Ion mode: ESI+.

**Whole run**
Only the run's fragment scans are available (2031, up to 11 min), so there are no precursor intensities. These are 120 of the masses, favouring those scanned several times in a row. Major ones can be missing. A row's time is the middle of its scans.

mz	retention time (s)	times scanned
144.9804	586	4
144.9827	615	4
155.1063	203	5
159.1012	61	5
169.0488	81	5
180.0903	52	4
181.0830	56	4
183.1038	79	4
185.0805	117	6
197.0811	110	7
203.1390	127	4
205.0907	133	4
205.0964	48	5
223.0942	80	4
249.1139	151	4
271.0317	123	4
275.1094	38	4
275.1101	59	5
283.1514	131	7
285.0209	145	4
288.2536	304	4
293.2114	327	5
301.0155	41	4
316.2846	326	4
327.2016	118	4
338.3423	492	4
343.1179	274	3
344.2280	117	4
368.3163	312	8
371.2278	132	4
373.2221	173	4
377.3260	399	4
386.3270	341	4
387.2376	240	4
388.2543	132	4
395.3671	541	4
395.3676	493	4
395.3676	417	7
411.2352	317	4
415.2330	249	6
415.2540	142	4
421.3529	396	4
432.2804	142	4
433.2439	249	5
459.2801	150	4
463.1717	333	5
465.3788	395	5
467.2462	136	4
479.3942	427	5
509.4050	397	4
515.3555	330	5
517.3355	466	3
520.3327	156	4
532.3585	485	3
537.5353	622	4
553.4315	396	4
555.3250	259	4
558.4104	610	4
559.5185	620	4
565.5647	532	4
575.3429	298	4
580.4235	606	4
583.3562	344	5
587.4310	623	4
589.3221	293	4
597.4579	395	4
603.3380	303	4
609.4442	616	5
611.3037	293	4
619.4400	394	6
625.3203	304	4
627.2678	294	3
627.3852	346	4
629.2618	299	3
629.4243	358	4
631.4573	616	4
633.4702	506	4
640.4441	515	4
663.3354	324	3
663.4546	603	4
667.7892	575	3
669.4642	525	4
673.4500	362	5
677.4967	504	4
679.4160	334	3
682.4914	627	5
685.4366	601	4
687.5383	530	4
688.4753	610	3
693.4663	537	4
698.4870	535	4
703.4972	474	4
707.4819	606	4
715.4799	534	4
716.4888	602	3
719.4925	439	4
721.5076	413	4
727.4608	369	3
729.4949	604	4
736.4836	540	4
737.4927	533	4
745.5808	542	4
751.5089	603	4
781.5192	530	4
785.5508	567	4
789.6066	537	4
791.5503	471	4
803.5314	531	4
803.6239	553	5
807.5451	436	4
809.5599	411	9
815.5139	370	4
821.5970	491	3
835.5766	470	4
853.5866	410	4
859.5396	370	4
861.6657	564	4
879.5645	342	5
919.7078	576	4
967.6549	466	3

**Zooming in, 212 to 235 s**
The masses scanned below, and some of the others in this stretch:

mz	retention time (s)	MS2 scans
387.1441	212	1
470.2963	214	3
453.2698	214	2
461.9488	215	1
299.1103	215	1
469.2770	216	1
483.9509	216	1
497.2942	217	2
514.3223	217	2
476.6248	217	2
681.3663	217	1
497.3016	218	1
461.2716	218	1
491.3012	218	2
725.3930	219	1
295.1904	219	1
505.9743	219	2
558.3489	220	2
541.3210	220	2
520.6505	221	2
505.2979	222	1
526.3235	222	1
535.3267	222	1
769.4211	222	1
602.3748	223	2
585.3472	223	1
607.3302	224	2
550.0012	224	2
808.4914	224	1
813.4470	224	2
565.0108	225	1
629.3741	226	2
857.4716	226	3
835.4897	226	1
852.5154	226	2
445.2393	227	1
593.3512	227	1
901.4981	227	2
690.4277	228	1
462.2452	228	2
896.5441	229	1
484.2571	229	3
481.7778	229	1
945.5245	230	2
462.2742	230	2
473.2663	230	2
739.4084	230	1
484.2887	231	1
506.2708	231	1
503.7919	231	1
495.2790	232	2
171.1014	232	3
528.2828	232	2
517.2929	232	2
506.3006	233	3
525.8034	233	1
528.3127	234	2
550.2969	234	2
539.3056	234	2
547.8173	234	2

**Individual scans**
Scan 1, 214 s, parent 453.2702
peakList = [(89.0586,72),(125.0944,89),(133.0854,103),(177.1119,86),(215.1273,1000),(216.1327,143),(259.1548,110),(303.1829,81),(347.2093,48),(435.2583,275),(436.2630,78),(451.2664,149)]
C21H41O10+; most likely C21H40O10 as [M+H]+. No structure assigned. A better scan would help confirm this. Confidence 0.79.
Fragment ions:
435.2583 C21H39O9+
215.1273 C11H19O4+
177.1119 C8H17O4+
133.0854 C6H13O3+
89.0586 C4H9O2+
Ranked candidates for C21H40O10 [M+H]+:
O=C(O)CCCCCCCC(=O)OCCOCCOCCOCCOCCOCCO (in silico), p=0.15
not listed, p=0.85

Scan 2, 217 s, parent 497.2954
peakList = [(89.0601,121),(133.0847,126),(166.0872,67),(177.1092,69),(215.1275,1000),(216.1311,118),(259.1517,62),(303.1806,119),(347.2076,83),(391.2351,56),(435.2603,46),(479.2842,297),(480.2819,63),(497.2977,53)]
Best ion formula, uncertain: C23H45O11+. A better scan would help confirm this. Confidence 0.72.
Fragment ions:
497.2977 precursor
479.2842 C23H43O10+
303.1806 C15H27O6+
215.1275 C11H19O4+
133.0847 C6H13O3+
89.0601 C4H9O2+
Ranked candidates for C23H44O11 [M+H]+:
C#CCOCCOCCOCCOCCOCCOCCOCCOCCOCCOCCO, p=0.13
not listed, p=0.87

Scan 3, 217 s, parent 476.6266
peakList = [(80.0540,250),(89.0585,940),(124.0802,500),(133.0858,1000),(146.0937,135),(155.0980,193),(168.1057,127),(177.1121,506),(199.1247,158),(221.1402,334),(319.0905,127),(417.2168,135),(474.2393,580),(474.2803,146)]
Small ions: 133.0858 C6H13O3+. Commonly read as 133.0858 (polyethylene glycol unit), though other structures fit. No formula scored well. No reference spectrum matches.

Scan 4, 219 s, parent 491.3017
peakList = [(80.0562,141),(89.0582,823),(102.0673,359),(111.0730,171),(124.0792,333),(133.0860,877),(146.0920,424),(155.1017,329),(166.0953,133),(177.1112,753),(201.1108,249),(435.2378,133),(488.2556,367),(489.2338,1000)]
Best ion formula, uncertain: C28H43O7+. A better scan would help confirm this. Some main peaks are unassigned, so the spectrum may be mixed.

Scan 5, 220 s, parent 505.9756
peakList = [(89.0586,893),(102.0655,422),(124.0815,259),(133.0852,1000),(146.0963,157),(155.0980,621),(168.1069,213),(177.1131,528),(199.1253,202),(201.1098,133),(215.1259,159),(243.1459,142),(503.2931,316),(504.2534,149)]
Small ions: 146.0963 C10H12N+, 102.0655 C3H8N3O+. No formula scored well. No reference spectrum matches.

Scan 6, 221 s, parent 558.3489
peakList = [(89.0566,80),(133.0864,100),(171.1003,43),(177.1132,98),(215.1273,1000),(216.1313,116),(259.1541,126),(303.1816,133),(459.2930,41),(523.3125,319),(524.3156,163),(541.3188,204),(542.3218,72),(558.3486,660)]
Best ion formula, uncertain: C25H52NO12+. Another ion of the same compound would help confirm this. Confidence 0.89.
Fragment ions:
558.3486 precursor
541.3188 C25H49O12+
459.2930 C24H43O8+
303.1816 C18H25NO3+•
259.1541 C13H23O5+
215.1273 C11H19O4+
171.1003 C9H15O3+
133.0864 C6H13O3+

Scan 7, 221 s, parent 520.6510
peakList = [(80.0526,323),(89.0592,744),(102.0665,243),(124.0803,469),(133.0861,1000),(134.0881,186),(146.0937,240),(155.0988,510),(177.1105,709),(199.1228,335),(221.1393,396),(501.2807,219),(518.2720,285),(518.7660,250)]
Small ions: 133.0861 C6H13O3+, 89.0592 C4H9O2+. Commonly read as 133.0861 (polyethylene glycol unit), 89.0592 (polyethylene glycol unit), though other structures fit. No formula scored well. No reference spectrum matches.

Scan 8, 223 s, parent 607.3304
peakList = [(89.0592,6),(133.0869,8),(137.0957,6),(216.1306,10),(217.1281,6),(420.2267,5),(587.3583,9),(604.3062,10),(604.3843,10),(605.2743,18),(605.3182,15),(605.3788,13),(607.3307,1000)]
Best ion formula, uncertain: C27H52NaO13+. Another ion of the same compound would help confirm this.

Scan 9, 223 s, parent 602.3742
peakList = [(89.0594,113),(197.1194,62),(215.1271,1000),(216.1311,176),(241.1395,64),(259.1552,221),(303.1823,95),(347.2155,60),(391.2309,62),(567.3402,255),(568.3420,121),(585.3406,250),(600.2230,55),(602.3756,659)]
Best ion formula, uncertain: C27H56NO13+. A better scan would help confirm this. Confidence 0.72.
Fragment ions:
602.3756 precursor
259.1552 C16H21NO2+•
215.1271 C11H19O4+
89.0594 C4H9O2+

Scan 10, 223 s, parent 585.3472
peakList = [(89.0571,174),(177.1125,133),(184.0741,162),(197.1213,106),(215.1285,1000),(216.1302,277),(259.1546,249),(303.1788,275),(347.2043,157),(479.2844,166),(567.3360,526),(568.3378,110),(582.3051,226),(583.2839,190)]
Best ion formula, uncertain: C27H53O13+. Another ion of the same compound would help confirm this.

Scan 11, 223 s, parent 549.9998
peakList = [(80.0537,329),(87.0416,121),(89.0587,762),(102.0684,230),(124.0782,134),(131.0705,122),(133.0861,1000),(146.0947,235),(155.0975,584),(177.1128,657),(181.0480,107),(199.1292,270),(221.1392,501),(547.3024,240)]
Small ions: 133.0861 C6H13O3+, 131.0705 C6H11O3+, 89.0587 C4H9O2+. Commonly read as 133.0861 (polyethylene glycol unit), 89.0587 (polyethylene glycol unit), though other structures fit. No formula scored well. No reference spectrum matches.

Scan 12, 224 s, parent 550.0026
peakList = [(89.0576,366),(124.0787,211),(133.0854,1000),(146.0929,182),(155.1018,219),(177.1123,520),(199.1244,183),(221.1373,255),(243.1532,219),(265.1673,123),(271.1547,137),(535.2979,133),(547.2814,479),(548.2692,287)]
Small ions: 133.0854 C6H13O3+. Commonly read as 133.0854 (polyethylene glycol unit), though other structures fit. No formula scored well. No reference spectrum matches.

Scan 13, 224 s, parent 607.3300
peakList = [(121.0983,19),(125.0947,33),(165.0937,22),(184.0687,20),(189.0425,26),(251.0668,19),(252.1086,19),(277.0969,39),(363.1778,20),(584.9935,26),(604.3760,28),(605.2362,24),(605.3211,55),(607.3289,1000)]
Best ion formula, uncertain: C27H52NaO13+. Another ion of the same compound would help confirm this.

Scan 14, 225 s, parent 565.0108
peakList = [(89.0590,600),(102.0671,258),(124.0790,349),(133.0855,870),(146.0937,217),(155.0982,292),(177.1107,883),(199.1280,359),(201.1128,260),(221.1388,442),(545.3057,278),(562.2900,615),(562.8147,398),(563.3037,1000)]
Small ions: 133.0855 C6H13O3+, 89.0590 C4H9O2+. Commonly read as 133.0855 (polyethylene glycol unit), 89.0590 (polyethylene glycol unit), though other structures fit. No formula scored well. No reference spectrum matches.

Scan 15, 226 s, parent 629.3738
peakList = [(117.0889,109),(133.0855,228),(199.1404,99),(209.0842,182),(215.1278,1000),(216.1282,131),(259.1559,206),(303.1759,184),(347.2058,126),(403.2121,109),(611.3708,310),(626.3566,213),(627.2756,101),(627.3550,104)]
Composition C29H57O14+; not identified further. A better scan would help confirm this.

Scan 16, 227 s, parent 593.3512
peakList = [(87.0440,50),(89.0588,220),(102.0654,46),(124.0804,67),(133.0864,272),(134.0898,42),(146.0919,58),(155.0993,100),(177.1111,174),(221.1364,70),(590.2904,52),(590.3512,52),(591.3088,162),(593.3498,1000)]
Small ions: 146.0919 C5H12N3O2+, 102.0654 C3H8N3O+, 89.0588 C4H9O2+, 87.0440 C4H7O2+. Commonly read as 89.0588 (polyethylene glycol unit), though other structures fit. No formula scored well. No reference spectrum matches.

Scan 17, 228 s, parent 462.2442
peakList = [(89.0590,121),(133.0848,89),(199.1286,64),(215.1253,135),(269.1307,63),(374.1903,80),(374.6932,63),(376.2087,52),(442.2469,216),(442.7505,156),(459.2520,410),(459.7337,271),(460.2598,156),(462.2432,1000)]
Small ions: 89.0590 C4H9O2+. Commonly read as 89.0590 (polyethylene glycol unit), though other structures fit. No formula scored well. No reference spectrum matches.

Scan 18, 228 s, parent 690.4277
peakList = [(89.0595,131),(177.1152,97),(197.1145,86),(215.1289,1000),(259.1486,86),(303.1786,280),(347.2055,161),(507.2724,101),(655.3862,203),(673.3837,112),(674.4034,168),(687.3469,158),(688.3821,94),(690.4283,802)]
Composition C31H64NO15+; not identified further. A better scan would help confirm this. Confidence 0.93.
Fragment ions:
690.4283 precursor
655.3862 C31H59O14+
347.2055 C17H31O7+
303.1786 C15H27O6+
215.1289 C14H17NO+•
89.0595 C4H9O2+

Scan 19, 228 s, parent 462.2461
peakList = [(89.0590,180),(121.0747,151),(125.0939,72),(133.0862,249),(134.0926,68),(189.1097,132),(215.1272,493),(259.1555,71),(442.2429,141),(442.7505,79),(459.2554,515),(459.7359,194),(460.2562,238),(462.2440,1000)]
Small ions: 133.0862 C6H13O3+, 89.0590 C4H9O2+. Commonly read as 133.0862 (polyethylene glycol unit), 89.0590 (polyethylene glycol unit), though other structures fit. No formula scored well. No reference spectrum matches.

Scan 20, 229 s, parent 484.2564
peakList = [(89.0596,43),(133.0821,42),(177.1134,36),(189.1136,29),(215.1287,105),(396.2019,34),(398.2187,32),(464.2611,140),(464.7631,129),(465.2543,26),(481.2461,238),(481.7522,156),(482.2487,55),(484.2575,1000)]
Small ions: 89.0596 C4H9O2+. Commonly read as 89.0596 (polyethylene glycol unit), though other structures fit. No formula scored well. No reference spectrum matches.

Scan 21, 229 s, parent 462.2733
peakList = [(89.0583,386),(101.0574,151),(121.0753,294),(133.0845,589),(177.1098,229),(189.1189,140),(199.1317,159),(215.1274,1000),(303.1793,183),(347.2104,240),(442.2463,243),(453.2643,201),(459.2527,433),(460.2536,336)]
Small ions: 121.0753 C7H9N2+. No formula scored well. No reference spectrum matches.

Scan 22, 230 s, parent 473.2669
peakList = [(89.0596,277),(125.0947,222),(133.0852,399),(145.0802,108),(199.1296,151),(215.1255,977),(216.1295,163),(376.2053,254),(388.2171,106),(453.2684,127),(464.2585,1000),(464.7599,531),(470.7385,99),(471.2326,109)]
Small ions: 89.0596 C4H9O2+. Commonly read as 89.0596 (polyethylene glycol unit), though other structures fit. No formula scored well. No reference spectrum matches.

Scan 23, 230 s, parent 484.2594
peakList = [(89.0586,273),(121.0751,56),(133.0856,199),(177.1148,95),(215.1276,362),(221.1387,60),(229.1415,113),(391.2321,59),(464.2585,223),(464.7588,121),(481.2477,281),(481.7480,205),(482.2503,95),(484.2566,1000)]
Small ions: 133.0856 C6H13O3+, 121.0751 C7H9N2+. Commonly read as 133.0856 (polyethylene glycol unit), though other structures fit. No formula scored well. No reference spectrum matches.

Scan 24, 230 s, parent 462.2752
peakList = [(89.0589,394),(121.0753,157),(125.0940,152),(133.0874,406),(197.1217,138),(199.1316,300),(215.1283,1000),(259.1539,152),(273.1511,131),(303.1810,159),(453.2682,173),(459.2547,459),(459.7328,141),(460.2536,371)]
Small ions: 121.0753 C7H9N2+, 89.0589 C4H9O2+. Commonly read as 89.0589 (polyethylene glycol unit), though other structures fit. No formula scored well. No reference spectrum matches.

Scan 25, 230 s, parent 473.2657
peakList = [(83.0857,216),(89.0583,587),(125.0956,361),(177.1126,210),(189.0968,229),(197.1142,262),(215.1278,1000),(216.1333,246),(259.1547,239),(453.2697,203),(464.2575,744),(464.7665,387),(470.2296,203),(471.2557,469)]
Small ions: 125.0956 C8H13O+, 83.0857 C6H11+. No formula scored well. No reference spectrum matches.

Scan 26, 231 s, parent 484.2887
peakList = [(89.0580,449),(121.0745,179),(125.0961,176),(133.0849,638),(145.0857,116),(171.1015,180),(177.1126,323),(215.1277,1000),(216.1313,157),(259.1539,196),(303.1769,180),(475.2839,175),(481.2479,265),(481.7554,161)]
Best ion formula, uncertain: C25H42NO8+. A better scan would help confirm this. Confidence 0.79.
Fragment ions:
259.1539 C13H23O5+
215.1277 C11H19O4+
177.1126 C8H17O4+
171.1015 C9H15O3+
145.0857 C7H13O3+
133.0849 C6H13O3+
125.0961 C8H13O+

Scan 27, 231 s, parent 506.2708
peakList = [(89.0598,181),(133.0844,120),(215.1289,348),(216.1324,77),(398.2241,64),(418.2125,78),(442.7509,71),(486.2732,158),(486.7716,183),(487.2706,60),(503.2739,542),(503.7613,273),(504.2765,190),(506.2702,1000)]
Best ion formula, uncertain: C25H41NNaO8+. Another ion of the same compound would help confirm this.

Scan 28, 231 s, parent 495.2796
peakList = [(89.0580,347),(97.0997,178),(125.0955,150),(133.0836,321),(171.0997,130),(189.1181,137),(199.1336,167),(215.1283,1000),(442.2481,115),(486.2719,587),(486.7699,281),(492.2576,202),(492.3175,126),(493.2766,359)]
Best ion formula, uncertain: C23H43O11+. A better scan would help confirm this. Some main peaks are unassigned, so the spectrum may be mixed.

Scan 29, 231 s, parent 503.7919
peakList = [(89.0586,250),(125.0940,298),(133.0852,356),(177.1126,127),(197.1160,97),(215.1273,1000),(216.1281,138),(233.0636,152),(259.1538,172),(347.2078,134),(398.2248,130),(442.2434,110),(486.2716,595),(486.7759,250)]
No formula scored well. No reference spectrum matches.

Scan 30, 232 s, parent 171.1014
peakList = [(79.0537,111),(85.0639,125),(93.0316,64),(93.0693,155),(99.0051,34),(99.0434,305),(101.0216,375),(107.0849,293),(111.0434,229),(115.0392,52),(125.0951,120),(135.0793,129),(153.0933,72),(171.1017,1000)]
C9H15O3+; most likely C9H14O3 as [M+H]+. No structure assigned. Confidence 0.95.
Fragment ions:
171.1017 precursor
135.0793 C9H11O+
125.0951 C8H13O+
115.0392 C5H7O3+
111.0434 C6H7O2+
107.0849 C8H11+
99.0434 C5H7O2+
93.0693 C7H9+
85.0639 C5H9O+
79.0537 C6H7+

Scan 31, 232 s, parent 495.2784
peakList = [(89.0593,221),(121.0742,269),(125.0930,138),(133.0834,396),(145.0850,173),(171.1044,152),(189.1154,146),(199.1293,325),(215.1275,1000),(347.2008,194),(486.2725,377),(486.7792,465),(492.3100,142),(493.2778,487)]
Best ion formula, uncertain: C23H43O11+. A better scan would help confirm this. Some main peaks are unassigned, so the spectrum may be mixed.

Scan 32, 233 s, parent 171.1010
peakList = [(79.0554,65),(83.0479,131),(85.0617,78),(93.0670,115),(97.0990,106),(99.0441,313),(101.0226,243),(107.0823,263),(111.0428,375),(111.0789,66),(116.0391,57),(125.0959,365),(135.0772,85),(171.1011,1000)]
C9H15O3+; most likely C9H14O3 as [M+H]+. No structure assigned. A better scan would help confirm this. Confidence 0.82.
Fragment ions:
171.1011 precursor
125.0959 C8H13O+
111.0428 C6H7O2+
101.0226 C4H5O3+
99.0441 C5H7O2+
Ranked candidates for C9H14O3 [M+H]+:
4-methoxy-2-propyl-2,3-dihydropyran-6-one, CCCC1CC(OC)=CC(=O)O1, p=0.10
not listed, p=0.90

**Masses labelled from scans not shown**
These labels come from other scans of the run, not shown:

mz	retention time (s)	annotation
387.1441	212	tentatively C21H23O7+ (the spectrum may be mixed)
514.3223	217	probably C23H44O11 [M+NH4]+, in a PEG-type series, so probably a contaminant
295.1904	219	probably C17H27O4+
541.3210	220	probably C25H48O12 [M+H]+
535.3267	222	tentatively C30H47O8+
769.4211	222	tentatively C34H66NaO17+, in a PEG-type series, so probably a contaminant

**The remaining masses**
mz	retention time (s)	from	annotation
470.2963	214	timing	probably [M+NH4]+ of the molecule that gives 453.2698 (C21H40O10)
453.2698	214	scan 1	probably C21H40O10 [M+H]+
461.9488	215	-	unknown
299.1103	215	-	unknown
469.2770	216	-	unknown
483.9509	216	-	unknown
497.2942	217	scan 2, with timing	probably [M+H]+ of the molecule that gives 514.3223 (C23H44O11), in a PEG-type series, so probably a contaminant
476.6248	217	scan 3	unknown
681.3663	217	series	likely an ethoxylated polymer, in a series with steps of C2H4O
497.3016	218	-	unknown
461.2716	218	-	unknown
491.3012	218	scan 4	tentatively C28H43O7+ (the spectrum may be mixed)
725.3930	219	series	likely an ethoxylated polymer, in a series with steps of C2H4O
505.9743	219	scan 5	unknown
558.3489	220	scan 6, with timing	probably [M+NH4]+ of the molecule that gives 541.3210 (C25H48O12)
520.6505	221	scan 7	unknown
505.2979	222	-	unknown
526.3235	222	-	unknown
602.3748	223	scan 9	tentatively C27H56NO13+, in a PEG-type series, so probably a contaminant
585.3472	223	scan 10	tentatively C27H53O13+
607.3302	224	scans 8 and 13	tentatively C27H52NaO13+
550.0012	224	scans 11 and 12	unknown
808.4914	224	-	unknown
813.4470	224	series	likely an ethoxylated polymer, in a series with steps of C2H4O
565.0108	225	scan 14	unknown
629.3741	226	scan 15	probably C29H57O14+
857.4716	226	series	likely an ethoxylated polymer, in a series with steps of C2H4O
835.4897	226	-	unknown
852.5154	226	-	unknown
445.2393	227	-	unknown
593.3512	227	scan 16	unknown
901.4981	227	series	likely an ethoxylated polymer, in a series with steps of C2H4O
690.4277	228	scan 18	probably C31H64NO15+
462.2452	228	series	likely an ethoxylated polymer, in a series with steps of C2H4O
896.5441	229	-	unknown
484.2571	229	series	likely an ethoxylated polymer, in a series with steps of C2H4O
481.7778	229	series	likely an ethoxylated polymer, in a series with steps of C2H4O
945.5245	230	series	likely an ethoxylated polymer, in a series with steps of C2H4O
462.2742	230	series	likely an ethoxylated polymer, in a series with steps of C2H4O
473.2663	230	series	likely an ethoxylated polymer, in a series with steps of C2H4O
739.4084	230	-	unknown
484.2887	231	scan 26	tentatively C25H42NO8+, in a PEG-type series, so probably a contaminant
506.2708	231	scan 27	tentatively C25H41NNaO8+, in a PEG-type series, so probably a contaminant
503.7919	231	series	likely an ethoxylated polymer, in a series with steps of C2H4O
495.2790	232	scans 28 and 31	tentatively C23H43O11+ (the spectrum may be mixed), in a PEG-type series, so probably a contaminant
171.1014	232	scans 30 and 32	probably C9H14O3 [M+H]+
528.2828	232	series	likely an ethoxylated polymer, in a series with steps of C2H4O
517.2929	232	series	likely an ethoxylated polymer, in a series with steps of C2H4O
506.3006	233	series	likely an ethoxylated polymer, in a series with steps of C2H4O
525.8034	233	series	likely an ethoxylated polymer, in a series with steps of C2H4O
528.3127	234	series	likely an ethoxylated polymer, in a series with steps of C2H4O
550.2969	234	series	likely an ethoxylated polymer, in a series with steps of C2H4O
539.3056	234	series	likely an ethoxylated polymer, in a series with steps of C2H4O
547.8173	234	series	likely an ethoxylated polymer, in a series with steps of C2H4O

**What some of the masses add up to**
- At 214 s, 2 masses probably come from one molecule, C21H40O10: 453.2698 [M+H]+ and 470.2963 [M+NH4]+.
- At 217 s, 2 masses probably come from one molecule, C23H44O11, in a PEG-type series, so probably a contaminant: 514.3223 [M+NH4]+ and 497.2942 [M+H]+.
- At 220 s, 2 masses probably come from one molecule, C25H48O12: 541.3210 [M+H]+ and 558.3489 [M+NH4]+.